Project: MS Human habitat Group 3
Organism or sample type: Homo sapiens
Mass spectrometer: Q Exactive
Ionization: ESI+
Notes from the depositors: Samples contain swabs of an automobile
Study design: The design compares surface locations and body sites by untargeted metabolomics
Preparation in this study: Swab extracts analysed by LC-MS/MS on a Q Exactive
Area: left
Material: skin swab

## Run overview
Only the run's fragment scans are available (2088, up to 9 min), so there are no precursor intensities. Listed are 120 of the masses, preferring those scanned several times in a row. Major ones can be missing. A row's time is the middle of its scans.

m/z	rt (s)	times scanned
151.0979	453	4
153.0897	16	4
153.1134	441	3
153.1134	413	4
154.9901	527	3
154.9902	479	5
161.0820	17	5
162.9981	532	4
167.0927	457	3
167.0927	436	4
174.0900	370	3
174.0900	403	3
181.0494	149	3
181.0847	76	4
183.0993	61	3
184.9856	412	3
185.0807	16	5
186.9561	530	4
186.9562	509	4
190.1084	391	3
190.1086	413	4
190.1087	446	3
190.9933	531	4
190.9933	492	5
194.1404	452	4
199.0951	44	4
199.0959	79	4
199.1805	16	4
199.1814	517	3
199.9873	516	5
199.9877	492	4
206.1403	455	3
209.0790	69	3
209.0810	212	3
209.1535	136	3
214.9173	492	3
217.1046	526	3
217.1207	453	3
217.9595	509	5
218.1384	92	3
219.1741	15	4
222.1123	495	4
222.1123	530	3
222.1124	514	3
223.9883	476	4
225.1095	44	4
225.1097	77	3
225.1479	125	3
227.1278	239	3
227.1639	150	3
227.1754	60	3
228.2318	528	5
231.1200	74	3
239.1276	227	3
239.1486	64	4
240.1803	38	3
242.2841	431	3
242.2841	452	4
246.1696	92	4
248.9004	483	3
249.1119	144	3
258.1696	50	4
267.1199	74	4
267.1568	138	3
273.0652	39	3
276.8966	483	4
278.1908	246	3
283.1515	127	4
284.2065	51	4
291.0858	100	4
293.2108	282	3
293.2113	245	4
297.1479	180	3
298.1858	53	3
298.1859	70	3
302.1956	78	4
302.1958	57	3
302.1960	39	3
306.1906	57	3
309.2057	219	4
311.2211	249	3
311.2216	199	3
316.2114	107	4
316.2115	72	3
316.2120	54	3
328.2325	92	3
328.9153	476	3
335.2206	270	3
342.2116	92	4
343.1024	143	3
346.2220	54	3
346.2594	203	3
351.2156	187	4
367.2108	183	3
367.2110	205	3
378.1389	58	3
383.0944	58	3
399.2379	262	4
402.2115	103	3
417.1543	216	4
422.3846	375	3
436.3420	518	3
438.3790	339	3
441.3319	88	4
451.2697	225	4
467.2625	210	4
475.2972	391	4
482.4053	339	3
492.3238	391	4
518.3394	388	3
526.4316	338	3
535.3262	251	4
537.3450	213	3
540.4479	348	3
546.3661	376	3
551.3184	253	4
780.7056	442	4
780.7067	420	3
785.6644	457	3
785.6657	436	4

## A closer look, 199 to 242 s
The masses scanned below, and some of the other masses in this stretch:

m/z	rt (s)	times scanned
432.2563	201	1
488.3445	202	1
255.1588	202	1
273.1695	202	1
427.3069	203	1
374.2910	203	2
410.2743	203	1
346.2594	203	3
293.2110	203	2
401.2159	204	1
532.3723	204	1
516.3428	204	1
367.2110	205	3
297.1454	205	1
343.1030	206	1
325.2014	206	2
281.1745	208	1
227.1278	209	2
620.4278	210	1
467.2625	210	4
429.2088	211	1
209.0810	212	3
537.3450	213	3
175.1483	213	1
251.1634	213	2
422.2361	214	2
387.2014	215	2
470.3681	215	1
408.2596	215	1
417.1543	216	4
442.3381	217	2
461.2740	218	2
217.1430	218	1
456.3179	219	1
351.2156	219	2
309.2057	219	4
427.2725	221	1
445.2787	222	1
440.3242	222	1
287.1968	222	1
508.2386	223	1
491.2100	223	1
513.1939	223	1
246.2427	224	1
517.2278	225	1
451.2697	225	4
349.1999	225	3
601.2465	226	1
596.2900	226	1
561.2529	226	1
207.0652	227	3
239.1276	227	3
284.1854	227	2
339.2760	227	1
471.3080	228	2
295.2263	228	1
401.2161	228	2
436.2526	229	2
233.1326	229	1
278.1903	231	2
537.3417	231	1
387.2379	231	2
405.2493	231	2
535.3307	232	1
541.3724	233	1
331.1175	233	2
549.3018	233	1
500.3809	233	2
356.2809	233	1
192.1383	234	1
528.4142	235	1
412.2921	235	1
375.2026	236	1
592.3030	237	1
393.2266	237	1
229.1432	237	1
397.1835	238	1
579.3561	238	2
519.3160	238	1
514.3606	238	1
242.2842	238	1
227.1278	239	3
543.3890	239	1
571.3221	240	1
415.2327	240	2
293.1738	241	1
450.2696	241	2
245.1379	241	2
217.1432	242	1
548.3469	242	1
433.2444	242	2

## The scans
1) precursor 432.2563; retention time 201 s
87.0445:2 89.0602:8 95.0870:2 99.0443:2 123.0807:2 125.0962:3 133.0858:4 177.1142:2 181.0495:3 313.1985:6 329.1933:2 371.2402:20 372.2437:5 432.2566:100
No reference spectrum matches. Tentative formulas, best first: C19H39NNaO8+, score 0.15. Small ions: 123.0807 C8H11O+, 99.0443 C5H7O2+, 89.0602 C4H9O2+, 87.0445 C4H7O2+. Possible markers: 89.0602 (polyethylene glycol unit).

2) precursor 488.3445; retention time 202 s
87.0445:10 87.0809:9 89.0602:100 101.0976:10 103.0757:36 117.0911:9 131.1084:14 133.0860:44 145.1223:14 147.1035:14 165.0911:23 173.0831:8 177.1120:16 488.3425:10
Ion C22H50NO10+, likely [M+NH4]+ of C22H46O10; structure open. Confidence 0.88. Likely class: Organooxygen compounds.
Peak formulas, by exact mass: 488.3425 precursor; 177.1120 C8H17O4+; 165.0911 C10H13O2+; 145.1223 C8H17O2+; 117.0911 C6H13O2+; 103.0757 C5H11O2+; 89.0602 C4H9O2+; 87.0809 C5H11O+; 87.0445 C4H7O2+
Candidates for C22H46O10 [M+NH4]+, with the chance of each: CCCOCCOCCOCCOCCOCCOCCOCCOCCOCCOC, p=0.31; COCCOCCOCCOCCOCCOCCOCCOCCOCCOC(C)C, p=0.05; something else, p=0.64

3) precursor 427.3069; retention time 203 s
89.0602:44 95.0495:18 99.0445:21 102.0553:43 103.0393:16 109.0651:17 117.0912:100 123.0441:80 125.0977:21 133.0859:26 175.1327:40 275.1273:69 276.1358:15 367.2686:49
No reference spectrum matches. No confident formula. Small ions: 123.0441 C7H7O2+, 117.0912 C6H13O2+, 109.0651 C7H9O+, 103.0393 C4H7O3+, 102.0553 C4H8NO2+, 99.0445 C5H7O2+, 95.0495 C6H7O+, 89.0602 C4H9O2+. Possible markers: 89.0602 (polyethylene glycol unit).

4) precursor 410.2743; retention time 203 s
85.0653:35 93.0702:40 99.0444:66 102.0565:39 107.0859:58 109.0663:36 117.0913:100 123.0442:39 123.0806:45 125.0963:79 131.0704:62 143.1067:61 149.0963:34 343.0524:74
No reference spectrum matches. No confident formula. Small ions: 149.0963 C10H13O+, 143.1067 C8H15O2+, 131.0704 C6H11O3+, 123.0806 C8H11O+, 123.0442 C7H7O2+, 117.0913 C6H13O2+, 107.0859 C8H11+, 99.0444 C5H7O2+, 93.0702 C7H9+, 85.0653 C5H9O+.

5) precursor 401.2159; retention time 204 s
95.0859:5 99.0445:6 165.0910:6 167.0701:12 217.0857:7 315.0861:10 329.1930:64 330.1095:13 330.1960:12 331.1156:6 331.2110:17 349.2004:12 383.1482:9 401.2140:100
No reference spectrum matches. No confident formula. Small ions: 99.0445 C5H7O2+, 95.0859 C7H11+.

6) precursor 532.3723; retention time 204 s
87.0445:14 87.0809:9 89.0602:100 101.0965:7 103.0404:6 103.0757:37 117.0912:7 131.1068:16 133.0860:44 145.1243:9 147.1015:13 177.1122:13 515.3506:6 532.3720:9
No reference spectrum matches. Tentative formulas, best first: C26H56NNaO6P+, score 0.09. Small ions: 147.1015 C7H15O3+, 131.1068 C7H15O2+, 117.0912 C6H13O2+, 103.0757 C5H11O2+, 101.0965 C6H13O+, 89.0602 C4H9O2+, 87.0809 C5H11O+, 87.0445 C4H7O2+. Possible markers: 89.0602 (polyethylene glycol unit).

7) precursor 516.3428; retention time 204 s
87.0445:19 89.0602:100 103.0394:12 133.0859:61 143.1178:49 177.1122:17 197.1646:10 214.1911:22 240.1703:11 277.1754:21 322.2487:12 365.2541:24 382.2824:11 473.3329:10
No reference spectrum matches. No confident formula. Small ions: 143.1178 C7H15N2O+, 103.0394 C4H7O3+, 89.0602 C4H9O2+, 87.0445 C4H7O2+. Possible markers: 89.0602 (polyethylene glycol unit).

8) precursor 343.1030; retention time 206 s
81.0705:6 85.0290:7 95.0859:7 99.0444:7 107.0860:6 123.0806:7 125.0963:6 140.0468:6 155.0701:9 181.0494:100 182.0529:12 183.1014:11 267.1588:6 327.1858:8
Tentative composition C15H19O9+. This scan alone may not settle the call. Confidence 0.80.
Peak formulas, by exact mass: 183.1014 C10H15O3+; 181.0494 C9H9O4+; 155.0701 C8H11O3+; 123.0806 C8H11O+; 107.0860 C8H11+; 99.0444 C5H7O2+; 95.0859 C7H11+; 85.0290 C4H5O2+; 81.0705 C6H9+

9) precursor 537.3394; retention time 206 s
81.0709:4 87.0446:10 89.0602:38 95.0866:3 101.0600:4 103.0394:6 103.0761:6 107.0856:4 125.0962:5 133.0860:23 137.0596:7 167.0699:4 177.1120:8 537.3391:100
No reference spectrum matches. No confident formula. Small ions: 107.0856 C8H11+, 103.0761 C5H11O2+, 103.0394 C4H7O3+, 101.0600 C5H9O2+, 89.0602 C4H9O2+, 87.0446 C4H7O2+. Possible markers: 89.0602 (polyethylene glycol unit).

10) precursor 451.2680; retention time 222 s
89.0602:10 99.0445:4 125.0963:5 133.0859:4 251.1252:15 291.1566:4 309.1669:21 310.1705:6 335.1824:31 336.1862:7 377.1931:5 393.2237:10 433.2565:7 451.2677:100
Tentative composition C25H39O7+. This scan alone may not settle the call.

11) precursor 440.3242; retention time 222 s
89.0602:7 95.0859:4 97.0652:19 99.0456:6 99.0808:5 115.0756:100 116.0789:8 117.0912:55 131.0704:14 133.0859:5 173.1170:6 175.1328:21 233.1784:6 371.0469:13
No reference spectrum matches. No confident formula. Small ions: 131.0704 C6H11O3+, 117.0912 C6H13O2+, 115.0756 C6H11O2+, 97.0652 C6H9O+, 89.0602 C4H9O2+.

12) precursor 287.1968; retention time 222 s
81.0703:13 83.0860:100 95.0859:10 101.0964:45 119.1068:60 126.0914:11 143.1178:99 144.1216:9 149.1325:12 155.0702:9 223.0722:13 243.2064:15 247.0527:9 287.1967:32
Ion C14H27N2O4+, likely [M+H]+ of C14H26N2O4; structure open. Confidence 0.71.
Peak formulas, by exact mass: 287.1967 precursor; 243.2064 C13H27N2O2+ (CO2 lost); 155.0702 C8H11O3+; 149.1325 C11H17+; 143.1178 C7H15N2O+; 126.0914 C7H12NO+; 119.1068 C6H15O2+; 101.0964 C6H13O+; 95.0859 C7H11+; 83.0860 C6H11+; 81.0703 C6H9+

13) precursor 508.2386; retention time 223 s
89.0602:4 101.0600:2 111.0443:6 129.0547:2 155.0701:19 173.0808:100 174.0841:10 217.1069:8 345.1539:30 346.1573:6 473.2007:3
Ion C22H38NO12+, likely [M+NH4]+ of C22H34O12; structure open. Confidence 0.89. Likely class: Carboxylic acids and derivatives.
Peak formulas, by exact mass: 345.1539 C16H25O8+; 217.1069 C10H17O5+; 173.0808 C8H13O4+; 155.0701 C8H11O3+; 111.0443 C6H7O2+
Candidates for C22H34O12 [M+NH4]+, with the chance of each: O=C(O)CCCCC(=O)OCCOC(=O)CCCCC(=O)OCCOC(=O)CCCCC(=O)O (in silico), p=0.19; bis[2-[2-(4-oxobutanoyloxy)ethoxy]ethyl] hexanedioate, O=CCCC(=O)OCCOCCOC(=O)CCCCC(=O)OCCOCCOC(=O)CCC=O, p=0.03; something else, p=0.78

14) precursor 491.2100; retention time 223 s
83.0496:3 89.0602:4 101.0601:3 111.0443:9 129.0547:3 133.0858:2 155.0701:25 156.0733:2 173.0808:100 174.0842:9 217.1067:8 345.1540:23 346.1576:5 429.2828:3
Ion C22H35O12+, likely [M+H]+ of C22H34O12; structure open. Confidence 0.74. Likely class: Carboxylic acids and derivatives.
Peak formulas, by exact mass: 345.1540 C16H25O8+; 217.1067 C10H17O5+; 173.0808 C8H13O4+; 155.0701 C8H11O3+; 111.0443 C6H7O2+; 89.0602 C4H9O2+
Candidates for C22H34O12 [M+H]+, with the chance of each: O=C(O)CCCCC(=O)OCCOC(=O)CCCCC(=O)OCCOC(=O)CCCCC(=O)O (in silico), p=0.19; something else, p=0.81

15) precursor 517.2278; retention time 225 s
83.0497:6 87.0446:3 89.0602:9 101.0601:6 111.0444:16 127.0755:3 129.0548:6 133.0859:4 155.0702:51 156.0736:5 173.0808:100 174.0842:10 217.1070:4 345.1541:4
Ion C24H37O12+, likely [M+H]+ of C24H36O12; structure open. Confidence 0.81. Likely class: Carboxylic acids and derivatives.
Peak formulas, by exact mass: 345.1541 C16H25O8+; 217.1070 C10H17O5+; 173.0808 C8H13O4+; 155.0702 C8H11O3+; 129.0548 C6H9O3+; 111.0444 C6H7O2+; 101.0601 C5H9O2+; 89.0602 C4H9O2+; 83.0497 C5H7O+
Candidates for C24H36O12 [M+H]+, with the chance of each: O=C1CCCCC(=O)OCCOC(=O)CCCCC(=O)OCCOC(=O)CCCCC(=O)OCCO1 (in silico), p=0.20; something else, p=0.80

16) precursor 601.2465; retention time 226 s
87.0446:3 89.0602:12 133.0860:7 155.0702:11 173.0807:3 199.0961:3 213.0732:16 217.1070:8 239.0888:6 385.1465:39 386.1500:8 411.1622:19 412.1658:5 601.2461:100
Ion C26H42NaO14+, likely [M+Na]+ of C26H42O14; structure open. Confidence 0.84.
Peak formulas, by exact mass: 601.2461 precursor; 411.1622 C18H28NaO9+; 385.1465 C16H26NaO9+; 239.0888 C10H16NaO5+; 217.1070 C10H17O5+; 213.0732 C8H14NaO5+; 199.0961 C10H15O4+; 173.0807 C8H13O4+; 155.0702 C8H11O3+; 89.0602 C4H9O2+; 87.0446 C4H7O2+

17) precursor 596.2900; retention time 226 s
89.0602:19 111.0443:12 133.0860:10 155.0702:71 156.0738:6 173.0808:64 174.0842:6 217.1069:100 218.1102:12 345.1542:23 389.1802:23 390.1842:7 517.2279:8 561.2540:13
Elutes with scan 16, and the two masses fit one molecule, C26H42O14, as [M+Na]+ there and [M+NH4]+ here. The ion is then C26H46NO14+.
Peak formulas, by exact mass: 561.2540 C26H41O13+ (H2O + NH3 lost); 517.2279 C24H37O12+; 389.1802 C18H29O9+; 345.1542 C16H25O8+; 217.1069 C10H17O5+; 173.0808 C8H13O4+; 155.0702 C8H11O3+; 111.0443 C6H7O2+; 89.0602 C4H9O2+
Candidates for C26H42O14 [M+NH4]+, with the chance of each: O=C(O)CCCCC(=O)OCCOCCOC(=O)CCCCC(=O)OCCOCCOC(=O)CCCCC(=O)O (in silico), p=0.19; something else, p=0.81

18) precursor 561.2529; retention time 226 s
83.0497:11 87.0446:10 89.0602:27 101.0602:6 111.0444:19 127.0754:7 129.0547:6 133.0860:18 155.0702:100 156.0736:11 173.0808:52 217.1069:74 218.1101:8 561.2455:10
Elutes with scan 16, and together they fit one molecule, C26H42O14, as [M+Na]+ there and [M+H-H2O]+ here. Going by this scan only: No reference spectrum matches. Tentative formulas, best first: C26H41O13+, score 0.83; C24H42NaO13+, score 0.09. The first would be C26H40O13 as [M+H]+. Assuming C26H41O13+: fragment formulas: 217.1069 C10H17O5+, 173.0808 C8H13O4+, 155.0702 C8H11O3+, 129.0547 C6H9O3+, 127.0754 C7H11O2+, 111.0444 C6H7O2+, 101.0602 C5H9O2+, 89.0602 C4H9O2+, 87.0446 C4H7O2+, 83.0497 C5H7O+.

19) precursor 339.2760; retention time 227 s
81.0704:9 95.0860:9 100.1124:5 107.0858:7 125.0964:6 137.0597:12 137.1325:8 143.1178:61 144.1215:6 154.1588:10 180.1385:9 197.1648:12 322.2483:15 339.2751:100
Ion C18H35N4O2+, likely [M+H]+ of C18H34N4O2; structure open. Confidence 0.81.
Peak formulas, by exact mass: 339.2751 precursor; 322.2483 C18H32N3O2+ (NH3 lost); 197.1648 C11H21N2O+; 180.1385 C11H18NO+; 154.1588 C10H20N+; 143.1178 C7H15N2O+; 137.1325 C10H17+; 137.0597 C8H9O2+; 107.0858 C8H11+; 100.1124 C6H14N+; 95.0860 C7H11+; 81.0704 C6H9+
Candidates for C18H34N4O2 [M+H]+, with the chance of each: CC1(C)CC(N=C=O)CC(C)(CNC(=O)NCCCCCCN)C1 (in silico), p=0.20; something else, p=0.80

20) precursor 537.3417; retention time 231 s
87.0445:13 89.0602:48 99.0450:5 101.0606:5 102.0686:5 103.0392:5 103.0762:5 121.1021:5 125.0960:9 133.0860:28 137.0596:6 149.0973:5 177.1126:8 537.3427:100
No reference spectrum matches. No confident formula. Small ions: 103.0392 C4H7O3+, 89.0602 C4H9O2+, 87.0445 C4H7O2+. Possible markers: 89.0602 (polyethylene glycol unit).

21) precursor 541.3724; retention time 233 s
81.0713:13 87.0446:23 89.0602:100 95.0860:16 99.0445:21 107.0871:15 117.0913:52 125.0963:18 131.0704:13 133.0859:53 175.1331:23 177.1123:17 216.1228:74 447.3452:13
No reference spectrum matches. No confident formula. Small ions: 131.0704 C6H11O3+, 117.0913 C6H13O2+, 99.0445 C5H7O2+, 95.0860 C7H11+, 89.0602 C4H9O2+, 87.0446 C4H7O2+. Possible markers: 89.0602 (polyethylene glycol unit).

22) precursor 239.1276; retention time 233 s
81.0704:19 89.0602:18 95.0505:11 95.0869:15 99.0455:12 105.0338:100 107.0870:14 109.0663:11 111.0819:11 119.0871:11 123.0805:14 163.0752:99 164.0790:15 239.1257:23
Ion C13H19O4+, likely [M+H]+ of C13H18O4; structure open. Confidence 0.82. Likely class: Benzene and substituted derivatives.
Peak formulas, by exact mass: 239.1257 precursor; 163.0752 C10H11O2+ (C3H8O2 lost); 123.0805 C8H11O+; 105.0338 C7H5O+; 89.0602 C4H9O2+; 81.0704 C6H9+
Candidates for C13H18O4 [M+H]+, with the chance of each: 1-(2-hydroxypropoxy)propan-2-yl benzoate, CC(O)COCC(C)OC(=O)c1ccccc1, p=0.14; something else, p=0.86

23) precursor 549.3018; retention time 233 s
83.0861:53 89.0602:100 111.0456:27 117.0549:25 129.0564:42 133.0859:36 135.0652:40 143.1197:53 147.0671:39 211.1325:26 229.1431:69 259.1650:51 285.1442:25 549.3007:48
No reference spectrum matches. No confident formula. Small ions: 117.0549 C5H9O3+, 89.0602 C4H9O2+, 83.0861 C6H11+. Possible markers: 89.0602 (polyethylene glycol unit).

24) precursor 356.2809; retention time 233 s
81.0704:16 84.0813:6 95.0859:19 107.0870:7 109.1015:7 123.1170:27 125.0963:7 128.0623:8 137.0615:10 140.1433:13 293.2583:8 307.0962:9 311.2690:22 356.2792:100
Ion C20H38NO4+, likely [M+H]+ of C20H37NO4; structure open. Confidence 0.82. Likely class: Fatty Acyls. This scan alone may not settle the call.
Peak formulas, by exact mass: 356.2792 precursor; 140.1433 C9H18N+; 128.0623 C10H8+•; 123.1170 C9H15+; 109.1015 C8H13+; 95.0859 C7H11+; 84.0813 C5H10N+; 81.0704 C6H9+
Candidates for C20H37NO4 [M+H]+, with the chance of each: COC(=O)CCCCCCCCC(=O)OC1CC(C)(C)NC(C)(C)C1 (in silico), p=0.16; something else, p=0.84

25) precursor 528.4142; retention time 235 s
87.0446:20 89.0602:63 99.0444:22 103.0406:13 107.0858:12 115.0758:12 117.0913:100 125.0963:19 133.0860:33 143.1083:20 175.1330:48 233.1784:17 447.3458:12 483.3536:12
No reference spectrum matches. No confident formula. Small ions: 117.0913 C6H13O2+, 115.0758 C6H11O2+, 107.0858 C8H11+, 99.0444 C5H7O2+, 89.0602 C4H9O2+, 87.0446 C4H7O2+. Possible markers: 89.0602 (polyethylene glycol unit).

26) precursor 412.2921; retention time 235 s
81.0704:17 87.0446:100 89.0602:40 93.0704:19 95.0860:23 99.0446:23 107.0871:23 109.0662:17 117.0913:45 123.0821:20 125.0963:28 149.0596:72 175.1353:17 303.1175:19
Ion C19H42NO8+, likely [M+NH4]+ of C19H38O8; structure open. Confidence 0.76.
Peak formulas, by exact mass: 175.1353 C12H17N+•; 149.0596 C9H9O2+; 117.0913 C6H13O2+; 99.0446 C5H7O2+; 95.0860 C7H11+; 93.0704 C7H9+; 89.0602 C4H9O2+; 87.0446 C4H7O2+; 81.0704 C6H9+

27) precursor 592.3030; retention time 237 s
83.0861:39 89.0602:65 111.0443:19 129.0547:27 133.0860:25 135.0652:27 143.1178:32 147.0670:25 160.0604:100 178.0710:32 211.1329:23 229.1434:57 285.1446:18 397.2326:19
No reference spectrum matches. No confident formula. Small ions: 143.1178 C7H15N2O+, 129.0547 C6H9O3+, 111.0443 C6H7O2+, 89.0602 C4H9O2+, 83.0861 C6H11+. Possible markers: 89.0602 (polyethylene glycol unit).

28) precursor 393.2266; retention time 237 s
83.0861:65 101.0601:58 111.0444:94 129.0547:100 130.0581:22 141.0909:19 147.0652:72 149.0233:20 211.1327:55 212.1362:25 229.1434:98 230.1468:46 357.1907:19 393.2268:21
Tentative composition C22H33O6+. This ion alone may not settle the call. Confidence 0.51.
Peak formulas, by exact mass: 393.2268 precursor; 229.1434 C12H21O4+; 211.1327 C12H19O3+; 149.0233 C8H5O3+; 147.0652 C6H11O4+; 141.0909 C8H13O2+; 129.0547 C6H9O3+; 111.0444 C6H7O2+; 101.0601 C5H9O2+; 83.0861 C6H11+

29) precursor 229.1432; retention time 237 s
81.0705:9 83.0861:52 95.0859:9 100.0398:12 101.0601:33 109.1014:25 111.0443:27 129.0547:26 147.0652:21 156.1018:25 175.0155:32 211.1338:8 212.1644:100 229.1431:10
Ion C12H21O4+, likely [M+H]+ of C12H20O4; structure open. Confidence 0.82.
Peak formulas, by exact mass: 229.1431 precursor; 211.1338 C12H19O3+ (H2O lost); 147.0652 C6H11O4+ (C6H10 lost); 129.0547 C6H9O3+; 111.0443 C6H7O2+; 109.1014 C8H13+; 101.0601 C5H9O2+; 95.0859 C7H11+; 83.0861 C6H11+; 81.0705 C6H9+
Candidates for C12H20O4 [M+H]+, with the chance of each: 1,8-dioxacyclotetradecane-2,7-dione, O=C1CCCCC(=O)OCCCCCCO1, p=0.10; 2-pentyl-1,3-dioxonane-4,9-dione, CCCCCC1OC(=O)CCCCC(=O)O1, p=0.07; something else, p=0.83

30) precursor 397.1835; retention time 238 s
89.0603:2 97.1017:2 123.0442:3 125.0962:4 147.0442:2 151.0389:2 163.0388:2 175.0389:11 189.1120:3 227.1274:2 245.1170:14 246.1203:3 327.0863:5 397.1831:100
Ion C18H30NaO8+, likely [M+Na]+ of C18H30O8; structure open. This ion alone may not settle the call. Confidence 0.83.
Peak formulas, by exact mass: 397.1831 precursor; 245.1170 C15H17O3+; 227.1274 C12H19O4+; 189.1120 C9H17O4+; 175.0389 C10H7O3+; 163.0388 C9H7O3+; 151.0389 C8H7O3+; 147.0442 C9H7O2+; 123.0442 C7H7O2+; 97.1017 C7H13+; 89.0603 C4H9O2+

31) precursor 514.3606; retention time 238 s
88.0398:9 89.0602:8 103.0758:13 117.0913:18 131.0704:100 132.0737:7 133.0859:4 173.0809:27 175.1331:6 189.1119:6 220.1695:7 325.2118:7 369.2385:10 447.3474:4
Tentative composition C24H52NO10+. This scan alone may not settle the call. Confidence 0.51.
Peak formulas, by exact mass: 220.1695 C14H22NO+; 189.1119 C9H17O4+; 175.1331 C9H19O3+; 173.0809 C8H13O4+; 131.0704 C6H11O3+; 117.0913 C6H13O2+; 103.0758 C5H11O2+; 89.0602 C4H9O2+

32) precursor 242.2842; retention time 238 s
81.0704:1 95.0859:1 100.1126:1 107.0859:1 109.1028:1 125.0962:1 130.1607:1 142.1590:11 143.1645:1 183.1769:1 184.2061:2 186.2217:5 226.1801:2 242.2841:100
Likely Tetrabutylammonium, CCCC[N+](CCCC)(CCCC)CCCC (C16H36N, [M]+). Confidence 0.81. Likely class: Organonitrogen compounds.
Peak formulas, by exact mass: 242.2841 precursor; 186.2217 C12H28N+ (C4H8 lost); 184.2061 C12H26N+ (C4H10 lost); 142.1590 C9H20N+; 100.1126 C6H14N+
Candidates for C16H36N [M]+, with the chance of each: Tetrabutylammonium, CCCC[N+](CCCC)(CCCC)CCCC, p=0.81; something else, p=0.19

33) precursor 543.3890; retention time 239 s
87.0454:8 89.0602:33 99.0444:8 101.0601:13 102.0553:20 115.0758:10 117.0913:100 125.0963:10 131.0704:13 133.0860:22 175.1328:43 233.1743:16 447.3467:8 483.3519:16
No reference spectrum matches. No confident formula. Small ions: 131.0704 C6H11O3+, 117.0913 C6H13O2+, 115.0758 C6H11O2+, 102.0553 C4H8NO2+, 101.0601 C5H9O2+, 99.0444 C5H7O2+, 89.0602 C4H9O2+. Possible markers: 89.0602 (polyethylene glycol unit).

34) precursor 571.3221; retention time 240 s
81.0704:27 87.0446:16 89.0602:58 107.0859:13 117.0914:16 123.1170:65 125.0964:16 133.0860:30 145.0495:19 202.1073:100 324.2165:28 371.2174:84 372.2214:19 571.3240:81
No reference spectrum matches. No confident formula. Small ions: 123.1170 C9H15+, 117.0914 C6H13O2+, 107.0859 C8H11+, 89.0602 C4H9O2+, 87.0446 C4H7O2+, 81.0704 C6H9+. Possible markers: 89.0602 (polyethylene glycol unit).

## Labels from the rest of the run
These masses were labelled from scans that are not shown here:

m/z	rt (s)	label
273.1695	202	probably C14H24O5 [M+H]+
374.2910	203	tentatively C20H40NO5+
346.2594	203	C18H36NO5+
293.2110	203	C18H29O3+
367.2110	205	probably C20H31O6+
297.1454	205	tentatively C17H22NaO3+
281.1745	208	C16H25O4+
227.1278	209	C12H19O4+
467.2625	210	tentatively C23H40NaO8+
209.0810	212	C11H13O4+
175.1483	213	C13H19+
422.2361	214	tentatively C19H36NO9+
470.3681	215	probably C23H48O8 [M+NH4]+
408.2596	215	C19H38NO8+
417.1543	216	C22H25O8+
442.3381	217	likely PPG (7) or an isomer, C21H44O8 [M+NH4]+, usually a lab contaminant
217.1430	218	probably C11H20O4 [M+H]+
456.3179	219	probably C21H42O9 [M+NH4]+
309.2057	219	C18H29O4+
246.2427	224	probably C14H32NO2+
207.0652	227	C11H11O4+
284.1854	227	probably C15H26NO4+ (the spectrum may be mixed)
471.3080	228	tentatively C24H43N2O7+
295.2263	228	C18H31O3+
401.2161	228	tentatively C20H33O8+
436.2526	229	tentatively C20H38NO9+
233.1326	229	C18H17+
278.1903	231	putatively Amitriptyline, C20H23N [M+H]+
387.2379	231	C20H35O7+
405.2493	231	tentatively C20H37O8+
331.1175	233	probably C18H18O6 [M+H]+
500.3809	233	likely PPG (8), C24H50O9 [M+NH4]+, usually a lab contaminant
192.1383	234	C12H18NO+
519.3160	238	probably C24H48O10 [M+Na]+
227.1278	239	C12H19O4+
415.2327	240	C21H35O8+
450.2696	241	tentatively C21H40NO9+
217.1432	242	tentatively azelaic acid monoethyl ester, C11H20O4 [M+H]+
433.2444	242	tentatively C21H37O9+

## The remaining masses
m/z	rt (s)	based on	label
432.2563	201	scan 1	unknown
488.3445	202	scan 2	probably C22H46O10 [M+NH4]+, in a PEG-type series, so probably a contaminant
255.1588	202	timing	probably [M+H-H2O]+ of the molecule that gives 273.1695 (C14H24O5)
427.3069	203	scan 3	unknown
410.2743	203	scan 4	unknown
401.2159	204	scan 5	unknown
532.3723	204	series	likely a PEG-type polymer or detergent, in a series 44.026 Da apart in neutral mass
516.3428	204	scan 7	unknown
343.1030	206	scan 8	tentatively C15H19O9+
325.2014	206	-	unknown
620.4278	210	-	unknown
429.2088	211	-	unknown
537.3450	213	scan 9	unknown
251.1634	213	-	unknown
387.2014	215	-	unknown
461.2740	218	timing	probably [M+Na]+ of the molecule that gives 456.3179 (C21H42O9)
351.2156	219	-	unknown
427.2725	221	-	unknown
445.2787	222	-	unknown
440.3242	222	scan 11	unknown
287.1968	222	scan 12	probably C14H26N2O4 [M+H]+
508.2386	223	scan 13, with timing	probably [M+NH4]+ of the molecule that gives 491.2100 (C22H34O12)
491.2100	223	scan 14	probably C22H34O12 [M+H]+
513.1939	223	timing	probably [M+Na]+ of the molecule that gives 491.2100 (C22H34O12)
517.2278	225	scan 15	probably C24H36O12 [M+H]+
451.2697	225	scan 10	tentatively C25H39O7+
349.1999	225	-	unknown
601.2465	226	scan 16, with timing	probably [M+Na]+ of the molecule that gives 596.2900 (C26H42O14)
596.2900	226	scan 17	probably C26H42O14 [M+NH4]+
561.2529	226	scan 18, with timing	probably [M+H-H2O]+ of the molecule that gives 596.2900 (C26H42O14)
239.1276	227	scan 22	probably C13H18O4 [M+H]+
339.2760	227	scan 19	probably C18H34N4O2 [M+H]+
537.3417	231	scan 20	unknown
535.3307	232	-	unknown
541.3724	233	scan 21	unknown
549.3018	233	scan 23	unknown
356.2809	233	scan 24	probably C20H37NO4 [M+H]+
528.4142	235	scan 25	unknown
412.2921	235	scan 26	probably C19H38O8 [M+NH4]+
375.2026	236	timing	probably [M+H]+ of the molecule that gives 397.1835 (C18H30O8)
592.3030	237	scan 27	unknown
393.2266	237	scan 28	tentatively C22H33O6+
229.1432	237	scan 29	probably C12H20O4 [M+H]+
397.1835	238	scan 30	probably C18H30O8 [M+Na]+
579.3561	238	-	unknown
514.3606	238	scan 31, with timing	probably [M+NH4]+ of the molecule that gives 519.3160 (C24H48O10)
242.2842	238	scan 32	likely Tetrabutylammonium, C16H36N [M]+, usually a lab contaminant
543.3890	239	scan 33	unknown
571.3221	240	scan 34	unknown
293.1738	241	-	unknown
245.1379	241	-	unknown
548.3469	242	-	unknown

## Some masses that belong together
- At 202 s, 2 masses probably come from one molecule, C14H24O5: 273.1695 [M+H]+ and 255.1588 [M+H-H2O]+.
- At 219 s, 2 masses probably come from one molecule, C21H42O9: 456.3179 [M+NH4]+ and 461.2740 [M+Na]+.
- At 223 s, 3 masses probably come from one molecule, C22H34O12: 491.2100 [M+H]+, 513.1939 [M+Na]+ and 508.2386 [M+NH4]+.
- At 226 s, 3 masses probably come from one molecule, C26H42O14: 596.2900 [M+NH4]+, 601.2465 [M+Na]+ and 561.2529 [M+H-H2O]+.
- At 238 s, 2 masses probably come from one molecule, C18H30O8: 397.1835 [M+Na]+ and 375.2026 [M+H]+.
- At 238 s, 2 masses probably come from one molecule, C24H48O10: 519.3160 [M+Na]+ and 514.3606 [M+NH4]+.